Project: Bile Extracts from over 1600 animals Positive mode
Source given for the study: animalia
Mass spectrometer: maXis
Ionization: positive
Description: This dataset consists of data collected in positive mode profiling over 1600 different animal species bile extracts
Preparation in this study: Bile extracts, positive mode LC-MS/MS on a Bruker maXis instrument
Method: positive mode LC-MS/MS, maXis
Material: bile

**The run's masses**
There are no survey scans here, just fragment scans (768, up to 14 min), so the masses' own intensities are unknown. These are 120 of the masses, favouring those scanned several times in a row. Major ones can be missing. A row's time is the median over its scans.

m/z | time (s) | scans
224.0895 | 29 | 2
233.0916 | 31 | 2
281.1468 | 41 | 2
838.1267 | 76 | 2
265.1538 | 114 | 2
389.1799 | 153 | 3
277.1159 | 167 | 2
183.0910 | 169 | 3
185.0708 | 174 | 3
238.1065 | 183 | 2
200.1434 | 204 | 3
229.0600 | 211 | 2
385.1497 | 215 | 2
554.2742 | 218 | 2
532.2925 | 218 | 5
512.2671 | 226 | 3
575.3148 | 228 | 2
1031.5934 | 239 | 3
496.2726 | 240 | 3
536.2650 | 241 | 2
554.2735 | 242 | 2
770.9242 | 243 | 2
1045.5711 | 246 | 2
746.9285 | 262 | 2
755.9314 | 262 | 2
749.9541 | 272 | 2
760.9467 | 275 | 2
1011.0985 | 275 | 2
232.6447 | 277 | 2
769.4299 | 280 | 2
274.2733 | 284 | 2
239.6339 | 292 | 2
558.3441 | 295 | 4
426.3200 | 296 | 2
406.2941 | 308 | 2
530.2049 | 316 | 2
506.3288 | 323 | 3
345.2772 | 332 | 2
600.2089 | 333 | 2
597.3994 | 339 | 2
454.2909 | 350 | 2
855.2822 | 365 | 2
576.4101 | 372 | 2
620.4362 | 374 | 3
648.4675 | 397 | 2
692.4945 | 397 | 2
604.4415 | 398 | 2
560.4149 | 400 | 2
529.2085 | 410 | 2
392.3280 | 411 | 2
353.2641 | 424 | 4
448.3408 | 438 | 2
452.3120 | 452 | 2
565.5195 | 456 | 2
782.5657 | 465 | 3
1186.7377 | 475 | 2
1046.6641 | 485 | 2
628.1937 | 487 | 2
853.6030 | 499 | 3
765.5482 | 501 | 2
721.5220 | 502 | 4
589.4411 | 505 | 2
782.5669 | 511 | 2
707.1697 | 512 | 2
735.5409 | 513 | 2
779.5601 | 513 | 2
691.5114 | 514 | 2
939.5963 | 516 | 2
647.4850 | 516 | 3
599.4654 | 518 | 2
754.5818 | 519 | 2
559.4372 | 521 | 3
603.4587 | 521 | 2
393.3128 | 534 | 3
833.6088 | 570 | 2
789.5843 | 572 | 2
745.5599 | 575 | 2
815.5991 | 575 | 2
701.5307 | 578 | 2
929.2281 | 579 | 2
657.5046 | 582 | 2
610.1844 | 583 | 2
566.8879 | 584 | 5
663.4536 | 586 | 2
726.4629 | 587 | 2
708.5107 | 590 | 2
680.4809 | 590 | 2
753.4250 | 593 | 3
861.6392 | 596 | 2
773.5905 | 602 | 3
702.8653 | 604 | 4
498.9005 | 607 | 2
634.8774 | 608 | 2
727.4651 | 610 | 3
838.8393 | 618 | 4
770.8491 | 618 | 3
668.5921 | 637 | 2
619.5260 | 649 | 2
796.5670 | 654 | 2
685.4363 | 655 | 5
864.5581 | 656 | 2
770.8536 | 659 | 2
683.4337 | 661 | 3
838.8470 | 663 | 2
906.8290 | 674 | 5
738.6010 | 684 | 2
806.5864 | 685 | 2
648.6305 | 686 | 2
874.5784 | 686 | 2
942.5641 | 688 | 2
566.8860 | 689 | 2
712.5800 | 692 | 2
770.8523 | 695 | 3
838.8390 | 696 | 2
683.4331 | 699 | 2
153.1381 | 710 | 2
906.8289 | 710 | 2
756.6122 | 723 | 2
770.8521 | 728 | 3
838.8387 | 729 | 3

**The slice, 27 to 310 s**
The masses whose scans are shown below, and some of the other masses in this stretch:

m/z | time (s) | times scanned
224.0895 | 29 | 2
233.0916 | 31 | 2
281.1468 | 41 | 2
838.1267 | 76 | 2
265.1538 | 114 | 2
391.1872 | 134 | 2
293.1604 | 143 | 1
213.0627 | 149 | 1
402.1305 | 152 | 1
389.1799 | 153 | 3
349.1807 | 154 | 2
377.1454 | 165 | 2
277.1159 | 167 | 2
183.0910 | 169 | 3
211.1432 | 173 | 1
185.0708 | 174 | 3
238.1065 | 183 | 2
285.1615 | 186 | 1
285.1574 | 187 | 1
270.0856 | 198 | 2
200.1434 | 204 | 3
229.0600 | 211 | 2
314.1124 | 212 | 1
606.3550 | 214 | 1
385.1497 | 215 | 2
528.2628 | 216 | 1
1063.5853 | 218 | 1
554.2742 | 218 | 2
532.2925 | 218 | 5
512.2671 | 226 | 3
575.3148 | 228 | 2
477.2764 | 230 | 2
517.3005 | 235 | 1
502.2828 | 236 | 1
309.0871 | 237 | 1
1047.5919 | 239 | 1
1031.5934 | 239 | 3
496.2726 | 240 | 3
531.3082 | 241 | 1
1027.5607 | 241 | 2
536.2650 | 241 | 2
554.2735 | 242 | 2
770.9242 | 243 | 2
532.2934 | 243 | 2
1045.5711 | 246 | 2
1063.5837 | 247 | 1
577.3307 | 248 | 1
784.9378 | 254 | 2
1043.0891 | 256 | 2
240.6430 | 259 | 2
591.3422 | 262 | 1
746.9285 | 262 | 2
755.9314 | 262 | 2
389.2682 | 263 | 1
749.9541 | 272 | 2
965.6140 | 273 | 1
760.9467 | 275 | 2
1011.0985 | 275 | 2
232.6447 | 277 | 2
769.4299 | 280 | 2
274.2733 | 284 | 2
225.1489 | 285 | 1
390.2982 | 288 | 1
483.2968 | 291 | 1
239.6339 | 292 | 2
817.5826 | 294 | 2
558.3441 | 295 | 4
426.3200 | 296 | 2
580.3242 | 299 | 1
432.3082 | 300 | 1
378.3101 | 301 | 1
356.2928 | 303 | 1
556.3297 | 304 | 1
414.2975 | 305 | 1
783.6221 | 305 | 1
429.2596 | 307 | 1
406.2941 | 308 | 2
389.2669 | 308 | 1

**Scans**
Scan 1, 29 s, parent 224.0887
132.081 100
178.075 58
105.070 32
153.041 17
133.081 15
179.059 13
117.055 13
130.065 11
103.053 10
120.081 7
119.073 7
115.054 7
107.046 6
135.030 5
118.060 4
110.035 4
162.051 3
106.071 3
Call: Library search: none. No formula scored well.

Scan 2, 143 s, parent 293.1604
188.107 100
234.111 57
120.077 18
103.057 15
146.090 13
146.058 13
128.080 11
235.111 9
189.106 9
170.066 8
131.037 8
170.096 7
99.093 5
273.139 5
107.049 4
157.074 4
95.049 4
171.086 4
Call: C14H21N4O3+; most likely C14H20N4O3 as [M+H]+. No structure assigned. Likely class: Carboxylic acids and derivatives.
Ranked candidates for C14H20N4O3 [M+H]+:
N=C(N)NCCCC(=O)NC(Cc1ccccc1)C(=O)O (in silico) 0.16
not listed 0.84
Fragment ions:
234.111 C13H16NO3+ (loss of CH5N3)
188.107 C12H14NO+ (loss of C2H7N3O2)
171.086 C6H11N4O2+ (loss of C8H10O)
170.096 C12H12N+ (loss of C2H9N3O3)
128.080 C5H10N3O+ (loss of C9H11NO2)
120.077 C3H10N3O2+ (loss of C11H11NO)
107.049 C7H7O+ (loss of C7H14N4O2)
95.049 C6H7O+ (loss of C8H14N4O2)

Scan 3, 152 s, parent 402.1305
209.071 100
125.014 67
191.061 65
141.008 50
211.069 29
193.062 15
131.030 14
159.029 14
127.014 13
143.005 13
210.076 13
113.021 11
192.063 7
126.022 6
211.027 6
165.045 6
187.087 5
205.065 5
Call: Ion formula probably C18H25ClNO7+.
Fragment ions:
209.071 C12H14ClO+ (loss of C6H11NO6)
205.065 C15H9O+
191.061 C12H12Cl+
187.087 C10H16ClO+
165.045 C10H10Cl+
159.029 C6H7O5+
141.008 C7H6ClO+
127.014 C3H8ClO3+
125.014 C7H6Cl+

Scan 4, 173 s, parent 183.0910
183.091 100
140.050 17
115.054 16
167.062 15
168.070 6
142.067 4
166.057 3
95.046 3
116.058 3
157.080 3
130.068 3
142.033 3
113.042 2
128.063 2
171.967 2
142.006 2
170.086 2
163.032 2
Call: C12H11N2+; most likely C12H10N2 as [M+H]+. No structure assigned.

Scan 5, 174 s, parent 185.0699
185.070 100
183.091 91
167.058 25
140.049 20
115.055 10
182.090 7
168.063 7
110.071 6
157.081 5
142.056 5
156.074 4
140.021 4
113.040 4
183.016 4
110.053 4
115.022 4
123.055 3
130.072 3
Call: Ion formula probably C11H9N2O+.

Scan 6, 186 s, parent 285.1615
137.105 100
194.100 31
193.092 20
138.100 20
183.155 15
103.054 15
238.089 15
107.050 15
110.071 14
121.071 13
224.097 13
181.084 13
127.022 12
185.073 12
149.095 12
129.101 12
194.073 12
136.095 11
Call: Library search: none. Formula candidates: C14H25N2O2S+ 0.10. Mass differences fit C3H9NO2 to 194.100. By mass alone: 103.054 C8H7+.

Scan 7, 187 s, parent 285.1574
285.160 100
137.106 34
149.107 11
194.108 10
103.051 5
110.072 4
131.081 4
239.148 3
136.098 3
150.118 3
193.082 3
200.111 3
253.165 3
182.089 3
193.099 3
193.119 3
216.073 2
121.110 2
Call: [M+H]+ of C17H20N2O2; best candidate, uncertain: tropicamide, CCN(Cc1ccncc1)C(=O)C(CO)c1ccccc1. A better scan would help confirm this.
Ranked candidates for C17H20N2O2 [M+H]+:
tropicamide, CCN(Cc1ccncc1)C(=O)C(CO)c1ccccc1 0.53
not listed 0.47
Fragment ions:
285.160 precursor
193.099 C15H13+ (loss of C2H8N2O2)
149.107 C9H13N2+ (loss of C8H8O2)
137.106 C8H13N2+ (loss of C9H8O2)
131.081 C5H11N2O2+ (loss of C12H10)

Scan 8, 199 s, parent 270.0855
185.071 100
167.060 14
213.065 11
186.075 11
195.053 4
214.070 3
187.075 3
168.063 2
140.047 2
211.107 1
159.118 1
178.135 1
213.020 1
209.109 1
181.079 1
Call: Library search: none. Formula candidates: C14H12N3O3+ 0.20.

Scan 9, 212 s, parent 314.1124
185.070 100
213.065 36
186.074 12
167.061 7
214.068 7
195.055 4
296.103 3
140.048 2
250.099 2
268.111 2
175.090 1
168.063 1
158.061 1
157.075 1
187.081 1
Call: Likely CC(O)C(NC(=O)c1cc2c(cn1)[nH]c1ccccc12)C(=O)O (C16H15N3O4, [M+H]+).
Ranked candidates for C16H15N3O4 [M+H]+:
CC(O)C(NC(=O)c1cc2c(cn1)[nH]c1ccccc12)C(=O)O 0.72
not listed 0.28
Fragment ions:
213.065 C12H9N2O2+ (loss of C4H7NO2)
195.055 C12H7N2O+ (*C(=O)c1cc2c(cn1)[nH]c1ccccc12)
185.070 C11H9N2O+ (loss of C5H7NO3)
167.061 C11H7N2+ (*c1cc2c(cn1)[nH]c1ccccc12)

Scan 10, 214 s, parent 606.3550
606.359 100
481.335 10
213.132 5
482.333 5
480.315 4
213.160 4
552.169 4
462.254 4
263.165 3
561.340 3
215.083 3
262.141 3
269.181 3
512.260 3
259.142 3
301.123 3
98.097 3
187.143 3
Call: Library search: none. No formula scored well. By mass alone: 98.097 C6H12N+.

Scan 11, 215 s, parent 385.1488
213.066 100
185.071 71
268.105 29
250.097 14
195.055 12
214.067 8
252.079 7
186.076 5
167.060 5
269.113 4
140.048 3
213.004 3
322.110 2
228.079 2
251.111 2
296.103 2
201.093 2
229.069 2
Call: Reads as metal adduct ion.

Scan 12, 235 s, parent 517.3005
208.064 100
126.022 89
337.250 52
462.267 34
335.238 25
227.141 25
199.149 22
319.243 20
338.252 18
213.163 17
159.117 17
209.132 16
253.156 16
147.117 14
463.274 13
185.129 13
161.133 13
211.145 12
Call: Likely taurohyocholic acid, CC(CCC(=O)NCCS(=O)(=O)O)C1CCC2C3C(O)C(O)C4CC(O)CCC4(C)C3CCC12C or a close isomer (C26H45NO7S, [M+H]+). Likely class: Steroids and steroid derivatives. The selected precursor is its M+1 isotope peak.

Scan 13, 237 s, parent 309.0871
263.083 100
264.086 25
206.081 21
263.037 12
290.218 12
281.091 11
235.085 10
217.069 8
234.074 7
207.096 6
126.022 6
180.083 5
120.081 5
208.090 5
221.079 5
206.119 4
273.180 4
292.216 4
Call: Ion formula probably C17H13N2O4+.

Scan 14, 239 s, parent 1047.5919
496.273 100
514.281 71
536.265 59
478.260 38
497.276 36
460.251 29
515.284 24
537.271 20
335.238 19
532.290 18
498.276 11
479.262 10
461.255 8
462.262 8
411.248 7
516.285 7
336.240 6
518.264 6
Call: Ion formula probably C56H91N2O12S2+. This ion alone may not settle the call.

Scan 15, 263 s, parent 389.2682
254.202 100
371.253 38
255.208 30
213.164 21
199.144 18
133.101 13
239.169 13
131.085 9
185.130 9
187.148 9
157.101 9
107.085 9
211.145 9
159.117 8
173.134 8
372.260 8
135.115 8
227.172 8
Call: [M+H-2H2O]+ of C24H40O6; a weak lead is alpha-Phocaecholic acid, CC(CC(O)C(=O)O)C1CCC2C3C(O)CC4CC(O)CCC4(C)C3CC(O)C12C or something close to it.
Ranked candidates for C24H40O6 [M+H-2H2O]+:
alpha-Phocaecholic acid, CC(CC(O)C(=O)O)C1CCC2C3C(O)CC4CC(O)CCC4(C)C3CC(O)C12C 0.39
CC(CC(O)C(=O)O)C1CC(O)C2C3C(O)CC4CC(O)CCC4(C)C3CCC12C 0.05
CC(CCC(=O)OO)C1CCC2C3C(O)CC4CC(O)CCC4(C)C3CC(O)C12C 0.04
not listed 0.52
Fragment ions:
371.253 C24H35O3+ (loss of H2O)
213.164 C16H21+ (loss of C8H16O4)
187.148 C14H19+
185.130 C14H17+
159.117 C12H15+
157.101 C12H13+
135.115 C10H15+
133.101 C10H13+
131.085 C10H11+
107.085 C8H11+

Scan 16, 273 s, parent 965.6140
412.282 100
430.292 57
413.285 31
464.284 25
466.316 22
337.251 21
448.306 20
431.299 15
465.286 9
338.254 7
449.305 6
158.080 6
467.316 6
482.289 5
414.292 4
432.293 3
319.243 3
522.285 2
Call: Ion formula probably C53H86N2NaO12+. This ion alone may not settle the call.
Fragment ions:
158.080 C7H12NO3+

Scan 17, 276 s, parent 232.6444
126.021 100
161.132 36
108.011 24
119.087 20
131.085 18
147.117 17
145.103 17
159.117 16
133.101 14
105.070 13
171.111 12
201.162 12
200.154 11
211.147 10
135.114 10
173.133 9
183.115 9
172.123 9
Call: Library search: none. No formula scored well.

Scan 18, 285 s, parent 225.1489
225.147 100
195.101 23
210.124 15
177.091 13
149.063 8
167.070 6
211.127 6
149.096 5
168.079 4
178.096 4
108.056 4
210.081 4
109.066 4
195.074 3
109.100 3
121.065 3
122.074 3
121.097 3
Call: Ion formula probably C13H21O3+.
Fragment ions:
225.147 precursor
195.101 C11H15O3+ (loss of C2H6)
177.091 C11H13O2+
167.070 C9H11O3+ (loss of C4H10)
149.096 C10H13O+ (loss of C3H8O2)
121.065 C8H9O+ (loss of C5H12O2)
109.100 C8H13+ (loss of C5H8O3)

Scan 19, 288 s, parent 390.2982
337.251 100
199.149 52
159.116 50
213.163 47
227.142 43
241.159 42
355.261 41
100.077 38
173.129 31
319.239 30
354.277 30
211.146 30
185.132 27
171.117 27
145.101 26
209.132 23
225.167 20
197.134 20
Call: [M+H]+ of C24H39NO3; best candidate, uncertain: CC(CCC(N)=O)C1CCC2C3C(=O)CC4CC(O)CCC4(C)C3CCC12C. Likely class: Steroids and steroid derivatives.
Ranked candidates for C24H39NO3 [M+H]+:
CC(CCC(N)=O)C1CCC2C3C(=O)CC4CC(O)CCC4(C)C3CCC12C 0.52
not listed 0.48
Fragment ions:
355.261 C24H35O2+ (loss of H2O + NH3)
354.277 C24H36NO+ (loss of 2 H2O)
337.251 C24H33O+ (loss of 2 H2O + NH3)
319.239 C24H31+
213.163 C16H21+ (loss of C8H19NO3)
211.146 C16H19+
209.132 C16H17+
185.132 C14H17+
171.117 C13H15+
159.116 C12H15+
145.101 C11H13+

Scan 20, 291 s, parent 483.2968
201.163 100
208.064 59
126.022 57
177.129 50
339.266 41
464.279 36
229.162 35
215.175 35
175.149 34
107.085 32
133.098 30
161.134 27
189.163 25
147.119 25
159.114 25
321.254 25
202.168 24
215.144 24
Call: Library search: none. No formula scored well. By mass alone: 107.085 C8H11+.

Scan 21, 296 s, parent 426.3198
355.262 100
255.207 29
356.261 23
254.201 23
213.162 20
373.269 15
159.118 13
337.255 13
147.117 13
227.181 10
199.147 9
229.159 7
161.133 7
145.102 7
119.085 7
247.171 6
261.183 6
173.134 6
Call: Likely cholic acid, CC(CCC(=O)O)C1CCC2C3C(O)CC4CC(O)CCC4(C)C3CC(O)C12C or a close isomer (C24H40O5, [M+NH4]+). Likely class: Steroids and steroid derivatives. A better scan would help confirm this.
Ranked candidates for C24H40O5 [M+NH4]+:
cholic acid, CC(CCC(=O)O)C1CCC2C3C(O)CC4CC(O)CCC4(C)C3CC(O)C12C 0.16
1beta,3alpha,7alpha-Trihydroxy-5beta-cholan-24-oic Acid, CC(CCC(=O)O)C1CCC2C3C(O)CC4CC(O)CC(O)C4(C)C3CCC12C 0.04
avicholic acid, CC(CCC(=O)O)C1C(O)CC2C3C(O)CC4CC(O)CCC4(C)C3CCC21C 0.03
CC(CCC(=O)O)C1CC(O)C2C3CCC4CC(O)CCC4(C)C3C(O)CC12C 0.03
not listed 0.74
Fragment ions:
373.269 C24H37O3+ (loss of 2 H2O + NH3)
355.262 C24H35O2+
229.159 C16H21O+
213.162 C16H21+
199.147 C15H19+
161.133 C12H17+
147.117 C11H15+
119.085 C9H11+

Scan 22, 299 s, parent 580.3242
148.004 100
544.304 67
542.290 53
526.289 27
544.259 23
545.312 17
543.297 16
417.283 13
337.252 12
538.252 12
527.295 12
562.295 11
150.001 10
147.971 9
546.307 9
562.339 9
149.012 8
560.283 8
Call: Ion formula probably C29H51NNaO7S+.
Ranked candidates for C29H51NO7S [M+Na]+:
CC(CCCC(C)C1CCC2C3C(O)CC4CC(O)CCC4(C)C3CC(O)C12C)C(=O)NCCS(=O)(=O)O 0.15
CC(CCCC(C)C1CCC2C3C(O)CC4CC(O)CC(O)C4(C)C3CCC12C)C(=O)NCCS(=O)(=O)O 0.03
not listed 0.82
Fragment ions:
148.004 C2H7NNaO3S+

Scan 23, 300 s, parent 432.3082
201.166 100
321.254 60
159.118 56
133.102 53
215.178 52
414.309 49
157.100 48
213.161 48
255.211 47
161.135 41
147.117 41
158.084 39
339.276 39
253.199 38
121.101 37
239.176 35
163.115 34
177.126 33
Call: Ion formula C26H42NO4+; adduct and structure open.

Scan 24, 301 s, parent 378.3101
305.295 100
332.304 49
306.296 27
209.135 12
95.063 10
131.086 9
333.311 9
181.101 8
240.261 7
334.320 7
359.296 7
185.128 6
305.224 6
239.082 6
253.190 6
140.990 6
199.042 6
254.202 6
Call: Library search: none. Formula candidates: C22H40N3O2+ 0.40. Mass differences fit CH2O2 to 332.304.

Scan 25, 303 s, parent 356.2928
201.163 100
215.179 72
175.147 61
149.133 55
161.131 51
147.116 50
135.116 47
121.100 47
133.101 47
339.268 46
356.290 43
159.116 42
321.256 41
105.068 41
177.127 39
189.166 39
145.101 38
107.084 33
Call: C24H38NO+; most likely C24H41NO3 as [M+H-2H2O]+. No structure assigned. Likely class: Steroids and steroid derivatives.
Ranked candidates:
CC(CCC(N)=O)C1CCC2C3C(O)CC4CC(O)CCC4(C)C3CCC12C as [M+H-2H2O]+ 0.16
CC(CCC(N)=O)C1CCC2C3CC(O)C4CC(O)CCC4(C)C3CCC12C as [M+H-2H2O]+ (in silico) 0.11
CC(CCC(N)=O)C1CCC2C3=CCC4CC(O)CCC4(C)C3CCC21C as [M+H-H2O]+ 0.10
not listed 0.63
Fragment ions:
356.290 precursor
339.268 C24H35O+ (loss of NH3)
321.256 C24H33+ (loss of H2O + NH3)
215.179 C16H23+ (loss of C8H15NO)
201.163 C15H21+ (loss of C9H17NO)
177.127 C12H17O+ (loss of C12H21N)
175.147 C13H19+ (loss of C11H19NO)
161.131 C12H17+ (loss of C12H21NO)
159.116 C12H15+ (loss of C12H23NO)
149.133 C11H17+
147.116 C11H15+
145.101 C11H13+
135.116 C10H15+
133.101 C10H13+
121.100 C9H13+
107.084 C8H11+
105.068 C8H9+

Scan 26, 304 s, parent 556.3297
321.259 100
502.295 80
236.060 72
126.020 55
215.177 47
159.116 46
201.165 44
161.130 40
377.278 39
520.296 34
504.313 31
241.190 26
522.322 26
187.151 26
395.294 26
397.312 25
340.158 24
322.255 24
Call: C29H50NO7S+; most likely C29H49NO7S as [M+H]+. No structure assigned. Likely class: Steroids and steroid derivatives.
Ranked candidates for C29H49NO7S [M+H]+:
CC(C(=O)CCC(C)C1CCC2C3C(O)CC4CC(O)CCC4(C)C3CCC12C)C(=O)NCCS(=O)(=O)O (in silico) 0.23
not listed 0.77
Fragment ions:
502.295 C29H44NO4S+ (loss of 3 H2O)
340.158 C17H26NO4S+
215.177 C16H23+
201.165 C12H25S+
187.151 C11H23S+
159.116 C12H15+
126.020 C2H8NO3S+

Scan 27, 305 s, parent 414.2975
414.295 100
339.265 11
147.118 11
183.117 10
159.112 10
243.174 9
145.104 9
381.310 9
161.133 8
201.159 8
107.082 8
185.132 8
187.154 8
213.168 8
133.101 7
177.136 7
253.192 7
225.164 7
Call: Elutes with scan 25, and the two masses fit one molecule, C24H41NO3, as [M+H-2H2O]+ there and [M+Na]+ here. Going by this scan only: Ion formula probably C26H40NO3+.

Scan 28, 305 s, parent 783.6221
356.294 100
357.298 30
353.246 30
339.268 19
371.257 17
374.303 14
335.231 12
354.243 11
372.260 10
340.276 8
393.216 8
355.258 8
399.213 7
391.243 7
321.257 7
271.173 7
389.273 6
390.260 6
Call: Appears at about the same time as scan 25, and together they fit one molecule, C24H41NO3, as [M+H-2H2O]+ there and [2M+H]+ here. That would make the ion C48H83N2O6+.
Ranked candidates for C24H41NO3 [2M+H]+:
CC(CCC(N)=O)C1CCC2C3CC(O)C4CC(O)CCC4(C)C3CCC12C (in silico) 0.14
CC(CCC(N)=O)C1CCC2C3C(O)CC4CC(O)CCC4(C)C3CCC12C 0.12
not listed 0.74
Fragment ions:
399.213 C24H31O5+
390.260 C23H36NO4+
374.303 C24H40NO2+
371.257 C24H35O3+
356.294 C24H38NO+
354.243 C23H32NO2+
353.246 C24H33O2+
339.268 C24H35O+
335.231 C19H31N2O3+
321.257 C24H33+

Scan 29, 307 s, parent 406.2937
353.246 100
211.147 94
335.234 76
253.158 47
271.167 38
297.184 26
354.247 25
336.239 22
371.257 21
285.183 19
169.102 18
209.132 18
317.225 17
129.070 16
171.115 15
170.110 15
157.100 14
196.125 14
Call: Ion formula probably C24H40NO4+.
Ranked candidates for C24H36O4 [M+NH4]+:
3alpha,12alpha-Dihydroxy-5beta-chola-7,14-dien-24-oic Acid, CC(CCC(=O)O)C1CC=C2C3=CCC4CC(O)CCC4(C)C3CC(O)C21C 0.14
not listed 0.86
Fragment ions:
371.257 C24H35O3+ (loss of H2O + NH3)
353.246 C24H33O2+ (loss of 2 H2O + NH3)
335.234 C24H31O+
317.225 C24H29+
211.147 C16H19+
209.132 C16H17+
171.115 C13H15+
169.102 C13H13+
157.100 C12H13+
129.070 C10H9+

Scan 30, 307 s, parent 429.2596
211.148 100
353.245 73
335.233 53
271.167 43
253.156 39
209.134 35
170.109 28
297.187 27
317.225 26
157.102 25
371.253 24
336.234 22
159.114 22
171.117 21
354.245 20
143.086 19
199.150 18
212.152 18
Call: Ion formula probably C24H38NaO5+.
Fragment ions:
253.156 C16H22NaO+ (loss of C8H16O4)
211.148 C16H19+
171.117 C13H15+
157.102 C12H13+
143.086 C11H11+

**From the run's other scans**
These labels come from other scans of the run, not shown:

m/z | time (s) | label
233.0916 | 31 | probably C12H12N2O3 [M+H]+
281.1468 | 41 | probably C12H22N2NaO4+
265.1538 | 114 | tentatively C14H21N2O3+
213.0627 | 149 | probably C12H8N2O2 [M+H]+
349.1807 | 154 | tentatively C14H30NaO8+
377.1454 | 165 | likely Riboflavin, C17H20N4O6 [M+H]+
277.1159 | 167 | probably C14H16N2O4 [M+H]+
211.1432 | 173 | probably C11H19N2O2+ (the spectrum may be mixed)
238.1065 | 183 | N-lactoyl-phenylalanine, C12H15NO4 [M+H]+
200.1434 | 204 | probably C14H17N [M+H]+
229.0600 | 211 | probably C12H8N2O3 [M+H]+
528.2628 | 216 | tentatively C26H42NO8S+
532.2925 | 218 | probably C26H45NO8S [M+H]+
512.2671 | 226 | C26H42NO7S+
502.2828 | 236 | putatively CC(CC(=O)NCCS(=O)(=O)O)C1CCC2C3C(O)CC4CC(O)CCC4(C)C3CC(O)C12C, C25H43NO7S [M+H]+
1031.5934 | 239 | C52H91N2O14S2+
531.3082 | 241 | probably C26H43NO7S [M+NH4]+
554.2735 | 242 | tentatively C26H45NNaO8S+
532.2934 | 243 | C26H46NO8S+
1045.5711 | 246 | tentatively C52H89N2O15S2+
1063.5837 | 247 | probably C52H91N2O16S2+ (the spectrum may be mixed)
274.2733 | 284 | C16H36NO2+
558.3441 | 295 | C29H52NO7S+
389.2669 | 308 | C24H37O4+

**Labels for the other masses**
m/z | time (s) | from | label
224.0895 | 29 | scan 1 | no label
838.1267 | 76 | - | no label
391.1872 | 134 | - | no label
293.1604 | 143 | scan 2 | probably C14H20N4O3 [M+H]+
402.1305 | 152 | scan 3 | tentatively C18H25ClNO7+
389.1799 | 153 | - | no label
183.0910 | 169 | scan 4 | probably C12H10N2 [M+H]+
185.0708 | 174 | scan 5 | tentatively C11H9N2O+
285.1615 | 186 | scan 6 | no label
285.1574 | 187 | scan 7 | tentatively tropicamide, C17H20N2O2 [M+H]+
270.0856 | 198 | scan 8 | no label
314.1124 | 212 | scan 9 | likely CC(O)C(NC(=O)c1cc2c(cn1)[nH]c1ccccc12)C(=O)O, C16H15N3O4 [M+H]+
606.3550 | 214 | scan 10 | no label
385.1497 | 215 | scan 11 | probably a metal adduct ion
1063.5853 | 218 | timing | probably [2M+H]+ of the molecule that gives 532.2925 (C26H45NO8S)
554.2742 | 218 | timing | probably [M+Na]+ of the molecule that gives 532.2925 (C26H45NO8S)
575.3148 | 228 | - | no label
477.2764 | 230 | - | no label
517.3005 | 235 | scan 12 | perhaps an isotope peak of C26H46NO7S+
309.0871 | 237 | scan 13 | tentatively C17H13N2O4+
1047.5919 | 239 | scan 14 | tentatively C56H91N2O12S2+
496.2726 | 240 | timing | probably [M+H-H2O]+ of the molecule that gives 531.3082 (C26H43NO7S)
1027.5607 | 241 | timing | probably [2M+H]+ of the molecule that gives 531.3082 (C26H43NO7S)
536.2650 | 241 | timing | probably [M+Na]+ of the molecule that gives 531.3082 (C26H43NO7S)
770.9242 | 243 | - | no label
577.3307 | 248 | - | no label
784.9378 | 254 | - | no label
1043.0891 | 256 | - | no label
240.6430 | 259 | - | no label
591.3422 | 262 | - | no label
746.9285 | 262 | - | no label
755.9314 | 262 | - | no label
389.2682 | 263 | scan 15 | tentatively alpha-Phocaecholic acid or an isomer, C24H40O6 [M+H-2H2O]+
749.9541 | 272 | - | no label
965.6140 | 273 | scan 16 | tentatively C53H86N2NaO12+
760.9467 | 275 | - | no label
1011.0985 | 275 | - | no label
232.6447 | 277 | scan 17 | no label
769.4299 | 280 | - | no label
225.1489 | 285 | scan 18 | tentatively C13H21O3+
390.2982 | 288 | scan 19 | tentatively CC(CCC(N)=O)C1CCC2C3C(=O)CC4CC(O)CCC4(C)C3CCC12C, C24H39NO3 [M+H]+
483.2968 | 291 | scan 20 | no label
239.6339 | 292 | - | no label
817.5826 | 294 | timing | probably [2M+H]+ of the molecule that gives 426.3200 (likely cholic acid or an isomer)
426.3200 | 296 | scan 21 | likely cholic acid or an isomer, C24H40O5 [M+NH4]+
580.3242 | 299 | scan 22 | tentatively C29H51NNaO7S+
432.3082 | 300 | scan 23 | probably C26H42NO4+
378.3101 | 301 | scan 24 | no label
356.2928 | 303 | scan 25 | probably C24H41NO3 [M+H-2H2O]+
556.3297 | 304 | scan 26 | probably C29H49NO7S [M+H]+
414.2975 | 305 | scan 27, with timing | tentatively C26H40NO3+, though it may just be [M+Na]+ of the molecule that gives 356.2928 (C24H41NO3)
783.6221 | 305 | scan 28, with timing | probably [2M+H]+ of the molecule that gives 356.2928 (C24H41NO3)
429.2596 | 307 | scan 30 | tentatively C24H38NaO5+
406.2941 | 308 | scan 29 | tentatively C24H40NO4+

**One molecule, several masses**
- At 218 s, 3 masses probably come from one molecule, C26H45NO8S: 532.2925 [M+H]+, 554.2742 [M+Na]+ and 1063.5853 [2M+H]+.
- At 241 s, 4 masses probably come from one molecule, C26H43NO7S: 531.3082 [M+NH4]+, 536.2650 [M+Na]+, 496.2726 [M+H-H2O]+ and 1027.5607 [2M+H]+.
- At 296 s, 2 masses probably come from one molecule, likely cholic acid or an isomer (C24H40O5): 426.3200 [M+NH4]+ and 817.5826 [2M+H]+.
- At 303 s, 2 masses probably come from one molecule, C24H41NO3: 356.2928 [M+H-2H2O]+ and 783.6221 [2M+H]+.